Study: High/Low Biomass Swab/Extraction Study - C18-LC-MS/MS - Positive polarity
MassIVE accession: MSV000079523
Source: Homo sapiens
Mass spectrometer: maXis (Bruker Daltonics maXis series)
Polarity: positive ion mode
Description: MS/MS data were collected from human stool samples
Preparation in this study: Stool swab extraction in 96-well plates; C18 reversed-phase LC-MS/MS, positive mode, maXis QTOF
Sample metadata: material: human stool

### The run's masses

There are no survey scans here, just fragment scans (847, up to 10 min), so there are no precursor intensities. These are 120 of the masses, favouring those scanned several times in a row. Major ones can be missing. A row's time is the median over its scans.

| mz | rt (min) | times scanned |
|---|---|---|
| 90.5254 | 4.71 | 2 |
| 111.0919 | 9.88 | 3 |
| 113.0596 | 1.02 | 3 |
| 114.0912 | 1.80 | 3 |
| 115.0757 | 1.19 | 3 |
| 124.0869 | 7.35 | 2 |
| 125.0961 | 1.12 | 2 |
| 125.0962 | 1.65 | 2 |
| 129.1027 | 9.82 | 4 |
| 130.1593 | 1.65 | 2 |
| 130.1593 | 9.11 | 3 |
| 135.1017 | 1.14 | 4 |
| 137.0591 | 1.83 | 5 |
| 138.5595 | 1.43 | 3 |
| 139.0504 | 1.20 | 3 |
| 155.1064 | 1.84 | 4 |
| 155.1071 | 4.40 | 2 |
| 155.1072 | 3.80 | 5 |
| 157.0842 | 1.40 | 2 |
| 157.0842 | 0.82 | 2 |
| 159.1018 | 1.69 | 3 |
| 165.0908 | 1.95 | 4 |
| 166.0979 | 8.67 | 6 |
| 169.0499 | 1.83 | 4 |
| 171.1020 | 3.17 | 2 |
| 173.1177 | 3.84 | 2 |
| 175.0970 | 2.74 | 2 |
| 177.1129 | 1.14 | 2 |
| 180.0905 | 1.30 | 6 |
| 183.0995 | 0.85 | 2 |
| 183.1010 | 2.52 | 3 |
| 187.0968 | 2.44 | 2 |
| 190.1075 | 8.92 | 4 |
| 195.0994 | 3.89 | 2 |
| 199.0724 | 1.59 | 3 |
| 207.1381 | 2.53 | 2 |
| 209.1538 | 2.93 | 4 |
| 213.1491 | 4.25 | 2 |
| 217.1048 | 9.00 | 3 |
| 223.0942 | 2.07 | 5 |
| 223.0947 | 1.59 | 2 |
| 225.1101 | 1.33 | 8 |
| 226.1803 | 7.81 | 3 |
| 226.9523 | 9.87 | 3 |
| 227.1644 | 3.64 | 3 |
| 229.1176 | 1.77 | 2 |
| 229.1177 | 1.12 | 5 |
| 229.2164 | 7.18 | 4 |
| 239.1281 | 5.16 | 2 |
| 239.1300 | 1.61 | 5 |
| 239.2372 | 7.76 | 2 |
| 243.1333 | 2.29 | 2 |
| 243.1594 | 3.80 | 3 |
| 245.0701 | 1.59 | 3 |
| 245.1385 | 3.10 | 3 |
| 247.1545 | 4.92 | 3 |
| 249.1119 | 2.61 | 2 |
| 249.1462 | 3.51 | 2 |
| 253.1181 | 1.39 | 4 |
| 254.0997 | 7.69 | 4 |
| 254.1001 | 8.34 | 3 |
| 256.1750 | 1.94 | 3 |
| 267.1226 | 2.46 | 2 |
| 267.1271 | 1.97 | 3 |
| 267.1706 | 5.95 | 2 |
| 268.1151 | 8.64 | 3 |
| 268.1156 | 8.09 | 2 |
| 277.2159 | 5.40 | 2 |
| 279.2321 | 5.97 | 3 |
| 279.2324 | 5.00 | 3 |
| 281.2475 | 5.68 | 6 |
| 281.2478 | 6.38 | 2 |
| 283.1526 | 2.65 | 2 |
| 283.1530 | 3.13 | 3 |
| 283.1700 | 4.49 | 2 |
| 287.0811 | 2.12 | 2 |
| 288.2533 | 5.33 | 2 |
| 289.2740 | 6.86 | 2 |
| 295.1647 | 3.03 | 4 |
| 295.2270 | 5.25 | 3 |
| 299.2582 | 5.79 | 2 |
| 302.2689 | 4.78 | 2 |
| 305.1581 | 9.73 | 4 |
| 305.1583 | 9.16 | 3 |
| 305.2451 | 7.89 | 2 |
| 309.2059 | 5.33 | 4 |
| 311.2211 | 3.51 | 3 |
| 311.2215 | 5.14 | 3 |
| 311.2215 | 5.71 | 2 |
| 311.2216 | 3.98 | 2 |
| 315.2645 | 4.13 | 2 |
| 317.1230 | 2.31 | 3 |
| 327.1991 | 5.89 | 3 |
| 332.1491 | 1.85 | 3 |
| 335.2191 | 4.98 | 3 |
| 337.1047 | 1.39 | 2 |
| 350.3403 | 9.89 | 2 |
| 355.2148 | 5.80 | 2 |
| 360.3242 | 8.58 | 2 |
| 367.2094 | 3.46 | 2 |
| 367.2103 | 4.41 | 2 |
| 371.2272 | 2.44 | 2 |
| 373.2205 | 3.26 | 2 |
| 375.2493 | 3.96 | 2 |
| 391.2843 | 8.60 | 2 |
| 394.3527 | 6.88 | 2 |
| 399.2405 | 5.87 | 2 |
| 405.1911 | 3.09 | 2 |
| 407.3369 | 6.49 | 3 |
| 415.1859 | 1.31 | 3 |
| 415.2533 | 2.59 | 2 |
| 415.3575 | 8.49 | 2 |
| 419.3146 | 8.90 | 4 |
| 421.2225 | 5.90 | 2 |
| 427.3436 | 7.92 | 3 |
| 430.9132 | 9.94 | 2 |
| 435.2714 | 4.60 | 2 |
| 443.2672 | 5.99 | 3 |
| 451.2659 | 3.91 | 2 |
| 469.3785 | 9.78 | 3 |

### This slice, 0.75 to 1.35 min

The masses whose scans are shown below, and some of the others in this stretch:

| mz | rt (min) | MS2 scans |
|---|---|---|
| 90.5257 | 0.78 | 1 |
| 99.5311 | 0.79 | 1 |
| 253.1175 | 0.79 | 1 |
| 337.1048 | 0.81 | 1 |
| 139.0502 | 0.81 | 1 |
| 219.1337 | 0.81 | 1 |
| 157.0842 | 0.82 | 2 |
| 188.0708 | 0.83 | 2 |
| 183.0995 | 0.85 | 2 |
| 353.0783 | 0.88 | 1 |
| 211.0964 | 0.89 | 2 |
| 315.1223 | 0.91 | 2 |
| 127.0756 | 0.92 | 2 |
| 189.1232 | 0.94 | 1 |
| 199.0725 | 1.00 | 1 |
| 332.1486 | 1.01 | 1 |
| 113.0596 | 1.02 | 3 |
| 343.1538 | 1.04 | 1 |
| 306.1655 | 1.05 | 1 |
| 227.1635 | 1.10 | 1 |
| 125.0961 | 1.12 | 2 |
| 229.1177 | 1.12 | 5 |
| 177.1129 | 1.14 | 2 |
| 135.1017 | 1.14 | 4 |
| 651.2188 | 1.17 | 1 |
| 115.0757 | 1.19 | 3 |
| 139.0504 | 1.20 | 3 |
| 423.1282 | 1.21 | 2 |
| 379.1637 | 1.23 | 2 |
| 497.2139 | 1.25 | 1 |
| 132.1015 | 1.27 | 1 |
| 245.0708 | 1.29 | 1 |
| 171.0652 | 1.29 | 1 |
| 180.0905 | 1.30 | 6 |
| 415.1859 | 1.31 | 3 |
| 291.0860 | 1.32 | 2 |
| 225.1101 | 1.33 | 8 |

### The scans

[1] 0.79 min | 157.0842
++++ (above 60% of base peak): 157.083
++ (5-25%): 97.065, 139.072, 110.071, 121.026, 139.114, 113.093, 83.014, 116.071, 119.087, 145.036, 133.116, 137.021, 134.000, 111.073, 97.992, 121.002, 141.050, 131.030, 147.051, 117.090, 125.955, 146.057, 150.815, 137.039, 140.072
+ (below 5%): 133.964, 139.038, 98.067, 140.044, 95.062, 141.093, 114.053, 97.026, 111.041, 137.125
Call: Composition C6H14NaO3+; not identified further. Another ion of the same compound would help confirm this.

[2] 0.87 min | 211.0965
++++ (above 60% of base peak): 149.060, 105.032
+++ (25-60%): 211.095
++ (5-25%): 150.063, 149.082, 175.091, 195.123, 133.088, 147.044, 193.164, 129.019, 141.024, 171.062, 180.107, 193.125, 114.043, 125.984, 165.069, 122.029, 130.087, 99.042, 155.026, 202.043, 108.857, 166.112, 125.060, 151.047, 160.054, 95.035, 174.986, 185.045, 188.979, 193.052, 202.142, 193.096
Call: Likely formula C11H14O4 ([M+H]+, ion C11H15O4+). (p = 0.81).
Structure candidates for C11H14O4 [M+H]+, most likely first:
  2-(2-Hydroxyethoxy)ethyl benzoate, O=C(OCCOCCO)c1ccccc1 (0.38)
  not listed (0.62)
Assigned peaks:
  95.035 C2H7O4+
  105.032 C7H5O+
  125.060 C7H9O2+ loss of C4H6O2
  129.019 C5H5O4+ loss of C6H10
  147.044 C9H7O2+
  149.060 C9H9O2+ loss of C2H6O2
  211.095 precursor

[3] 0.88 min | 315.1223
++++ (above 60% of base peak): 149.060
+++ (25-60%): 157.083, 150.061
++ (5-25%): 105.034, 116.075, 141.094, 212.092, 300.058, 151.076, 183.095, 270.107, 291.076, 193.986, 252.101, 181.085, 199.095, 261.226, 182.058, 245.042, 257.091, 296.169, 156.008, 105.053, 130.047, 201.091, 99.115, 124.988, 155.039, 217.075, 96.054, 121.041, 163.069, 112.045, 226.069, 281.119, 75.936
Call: Tentatively Diethylene glycol dibenzoate, O=C(OCCOCCOC(=O)c1ccccc1)c1ccccc1 (C18H18O5, [M+H]+). This scan alone may not settle the call. (p = 0.50).
Structure candidates for C18H18O5 [M+H]+, most likely first:
  Diethylene glycol dibenzoate, O=C(OCCOCCOC(=O)c1ccccc1)c1ccccc1 (0.50)
  not listed (0.50)
Assigned peaks:
  105.034 C7H5O+
  149.060 C9H9O2+
  151.076 C9H11O2+
  181.085 C10H13O3+
  201.091 C13H13O2+

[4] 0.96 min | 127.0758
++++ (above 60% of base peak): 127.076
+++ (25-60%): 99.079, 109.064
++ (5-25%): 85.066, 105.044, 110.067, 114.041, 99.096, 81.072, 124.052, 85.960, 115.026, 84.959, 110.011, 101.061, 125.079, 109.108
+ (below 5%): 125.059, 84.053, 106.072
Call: Likely formula C7H10O2 ([M+H]+, ion C7H11O2+).

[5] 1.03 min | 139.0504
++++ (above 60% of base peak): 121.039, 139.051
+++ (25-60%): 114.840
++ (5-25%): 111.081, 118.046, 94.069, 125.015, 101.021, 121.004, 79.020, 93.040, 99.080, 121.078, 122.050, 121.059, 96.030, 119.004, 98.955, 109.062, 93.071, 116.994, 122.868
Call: Likely formula C6H6N2O2 ([M+H]+, ion C6H7N2O2+). Much of the strong signal is not assigned to this ion.

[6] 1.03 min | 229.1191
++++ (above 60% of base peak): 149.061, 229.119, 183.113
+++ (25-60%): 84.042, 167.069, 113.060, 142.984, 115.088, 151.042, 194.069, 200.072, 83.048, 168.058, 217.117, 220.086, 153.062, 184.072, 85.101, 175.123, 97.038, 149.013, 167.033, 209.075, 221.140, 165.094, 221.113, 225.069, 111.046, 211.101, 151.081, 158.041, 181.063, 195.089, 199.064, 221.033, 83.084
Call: Losses from the precursor: CH2O2 to 183.113. Fragments with one fitting formula: 115.088 C5H11N2O+, 111.046 C6H7O2+, 85.101 C6H13+, 83.084 C6H11+.

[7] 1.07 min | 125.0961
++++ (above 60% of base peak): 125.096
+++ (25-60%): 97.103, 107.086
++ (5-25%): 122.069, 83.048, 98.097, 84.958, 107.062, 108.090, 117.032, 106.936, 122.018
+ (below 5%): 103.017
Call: Ion formula probably C8H13O+.

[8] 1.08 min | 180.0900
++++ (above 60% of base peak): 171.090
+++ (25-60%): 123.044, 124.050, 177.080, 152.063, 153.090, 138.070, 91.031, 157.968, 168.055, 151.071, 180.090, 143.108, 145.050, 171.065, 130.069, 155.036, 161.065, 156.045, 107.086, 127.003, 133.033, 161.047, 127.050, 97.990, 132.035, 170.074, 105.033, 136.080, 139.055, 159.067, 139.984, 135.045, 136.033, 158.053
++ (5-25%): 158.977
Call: Fragments with one fitting formula: 107.086 C8H11+.

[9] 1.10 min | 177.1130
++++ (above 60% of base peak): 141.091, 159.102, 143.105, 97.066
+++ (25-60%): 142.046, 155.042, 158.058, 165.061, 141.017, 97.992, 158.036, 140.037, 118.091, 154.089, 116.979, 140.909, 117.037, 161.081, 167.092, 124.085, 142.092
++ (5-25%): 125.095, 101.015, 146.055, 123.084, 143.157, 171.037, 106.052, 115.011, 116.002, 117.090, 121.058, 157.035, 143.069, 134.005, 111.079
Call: Ion formula probably C8H17O4+. Much of the strong signal is not assigned to this ion.

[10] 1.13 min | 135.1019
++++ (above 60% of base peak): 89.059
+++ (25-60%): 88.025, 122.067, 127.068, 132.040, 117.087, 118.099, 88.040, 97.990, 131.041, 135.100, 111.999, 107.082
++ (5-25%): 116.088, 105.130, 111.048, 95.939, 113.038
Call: Likely formula C6H14O3 ([M+H]+, ion C6H15O3+). Much of the strong signal is not assigned to this ion.

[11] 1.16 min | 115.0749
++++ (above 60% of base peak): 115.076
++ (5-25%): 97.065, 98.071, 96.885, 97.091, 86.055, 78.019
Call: Ion formula probably C6H11O2+.

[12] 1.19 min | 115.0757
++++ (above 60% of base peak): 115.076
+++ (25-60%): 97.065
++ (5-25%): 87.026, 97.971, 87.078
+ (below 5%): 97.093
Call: Likely formula C6H10O2 ([M+H]+, ion C6H11O2+). (p = 0.89).
Structure candidates for C6H10O2 [M+H]+, most likely first:
  3-Methyl-2,4-pentanedione, CC(=O)C(C)C(C)=O (0.09)
  Gamma-Caprolactone, CCC1CCC(=O)O1 (0.07)
  Adipaldehyde, O=CCCCCC=O (0.04)
  not listed (0.80)
Assigned peaks:
  97.065 C6H9O+ loss of H2O
  115.076 precursor

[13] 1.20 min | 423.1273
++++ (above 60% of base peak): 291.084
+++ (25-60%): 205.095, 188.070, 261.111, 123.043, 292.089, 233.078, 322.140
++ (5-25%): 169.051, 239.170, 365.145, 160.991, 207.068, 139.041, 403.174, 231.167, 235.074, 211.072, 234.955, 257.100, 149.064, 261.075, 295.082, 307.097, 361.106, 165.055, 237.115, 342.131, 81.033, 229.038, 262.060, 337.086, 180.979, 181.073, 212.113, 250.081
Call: Losses from the precursor: C5H8O4 to 291.084, C6H10O5 to 261.075.

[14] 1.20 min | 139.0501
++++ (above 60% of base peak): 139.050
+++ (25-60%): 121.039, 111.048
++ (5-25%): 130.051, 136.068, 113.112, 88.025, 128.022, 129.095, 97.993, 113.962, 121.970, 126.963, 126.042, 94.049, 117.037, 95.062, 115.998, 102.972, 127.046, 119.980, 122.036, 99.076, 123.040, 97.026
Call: Likely formula C6H6N2O2 ([M+H]+, ion C6H7N2O2+). Much of the strong signal is not assigned to this ion.

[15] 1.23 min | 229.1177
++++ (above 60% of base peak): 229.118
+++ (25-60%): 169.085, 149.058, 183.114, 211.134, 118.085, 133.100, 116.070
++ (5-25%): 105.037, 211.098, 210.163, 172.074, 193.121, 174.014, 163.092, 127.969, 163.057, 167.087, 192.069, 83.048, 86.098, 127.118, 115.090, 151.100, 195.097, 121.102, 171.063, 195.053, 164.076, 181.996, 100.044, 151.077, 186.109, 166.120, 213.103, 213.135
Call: Ion formula probably C10H17N2O4+. This scan alone may not settle the call.

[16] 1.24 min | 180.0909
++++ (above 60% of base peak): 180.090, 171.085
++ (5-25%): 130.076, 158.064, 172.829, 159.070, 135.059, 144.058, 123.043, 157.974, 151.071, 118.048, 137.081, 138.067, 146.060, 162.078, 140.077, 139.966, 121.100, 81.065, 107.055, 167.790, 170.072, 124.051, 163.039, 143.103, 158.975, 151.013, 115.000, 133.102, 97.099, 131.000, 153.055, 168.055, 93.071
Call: No confident match or formula.

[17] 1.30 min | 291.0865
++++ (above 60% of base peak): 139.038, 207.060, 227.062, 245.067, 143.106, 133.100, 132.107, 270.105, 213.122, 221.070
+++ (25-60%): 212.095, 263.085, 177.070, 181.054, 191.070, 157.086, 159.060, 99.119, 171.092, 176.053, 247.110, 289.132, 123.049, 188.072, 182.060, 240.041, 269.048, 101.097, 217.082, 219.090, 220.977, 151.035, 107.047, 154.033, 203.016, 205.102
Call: Ion formula probably C15H15O6+. Much of the strong signal is not assigned to this ion.

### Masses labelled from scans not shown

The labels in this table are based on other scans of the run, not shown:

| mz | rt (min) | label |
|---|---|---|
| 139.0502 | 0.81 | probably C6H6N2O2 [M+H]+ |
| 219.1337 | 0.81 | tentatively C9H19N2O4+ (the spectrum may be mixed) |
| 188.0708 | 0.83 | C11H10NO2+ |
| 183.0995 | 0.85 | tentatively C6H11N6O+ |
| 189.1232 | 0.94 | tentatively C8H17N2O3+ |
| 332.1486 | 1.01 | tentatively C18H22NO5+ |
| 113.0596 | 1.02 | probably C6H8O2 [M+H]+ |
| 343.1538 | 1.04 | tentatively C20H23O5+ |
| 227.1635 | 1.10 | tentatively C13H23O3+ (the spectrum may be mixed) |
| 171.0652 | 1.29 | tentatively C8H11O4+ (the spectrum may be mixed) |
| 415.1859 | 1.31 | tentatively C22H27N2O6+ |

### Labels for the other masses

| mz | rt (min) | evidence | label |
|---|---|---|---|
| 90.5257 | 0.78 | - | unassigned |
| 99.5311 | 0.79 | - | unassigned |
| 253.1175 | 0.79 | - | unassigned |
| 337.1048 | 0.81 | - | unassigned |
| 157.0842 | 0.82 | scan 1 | probably C6H14NaO3+ |
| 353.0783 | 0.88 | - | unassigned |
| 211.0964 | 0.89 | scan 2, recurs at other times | probably C11H14O4 [M+H]+ (perhaps background, or a peak's tail) |
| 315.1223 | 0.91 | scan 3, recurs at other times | tentatively Diethylene glycol dibenzoate, C18H18O5 [M+H]+, usually a lab contaminant (perhaps background, or a peak's tail) |
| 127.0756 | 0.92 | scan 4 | probably C7H10O2 [M+H]+ |
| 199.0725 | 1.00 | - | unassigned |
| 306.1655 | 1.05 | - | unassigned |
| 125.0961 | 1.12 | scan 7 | tentatively C8H13O+ |
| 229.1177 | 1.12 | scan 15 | tentatively C10H17N2O4+ |
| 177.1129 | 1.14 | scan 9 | tentatively C8H17O4+ (the spectrum may be mixed) |
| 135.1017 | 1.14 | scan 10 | probably C6H14O3 [M+H]+ (the spectrum may be mixed) |
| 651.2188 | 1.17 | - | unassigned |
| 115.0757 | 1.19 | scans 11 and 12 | probably C6H10O2 [M+H]+ |
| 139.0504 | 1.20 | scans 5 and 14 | probably C6H6N2O2 [M+H]+ (the spectrum may be mixed) |
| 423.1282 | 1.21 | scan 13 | unassigned |
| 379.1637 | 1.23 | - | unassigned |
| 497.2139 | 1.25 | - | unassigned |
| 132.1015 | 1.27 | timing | probably [M+NH4]+ of the molecule that gives 115.0757 (C6H10O2) |
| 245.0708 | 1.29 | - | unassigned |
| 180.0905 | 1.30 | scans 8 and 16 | unassigned |
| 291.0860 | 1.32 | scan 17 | tentatively C15H15O6+ (the spectrum may be mixed) |
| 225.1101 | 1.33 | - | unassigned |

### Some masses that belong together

- At 1.19 min, 2 masses probably come from one molecule, C6H10O2: 115.0757 [M+H]+ and 132.1015 [M+NH4]+.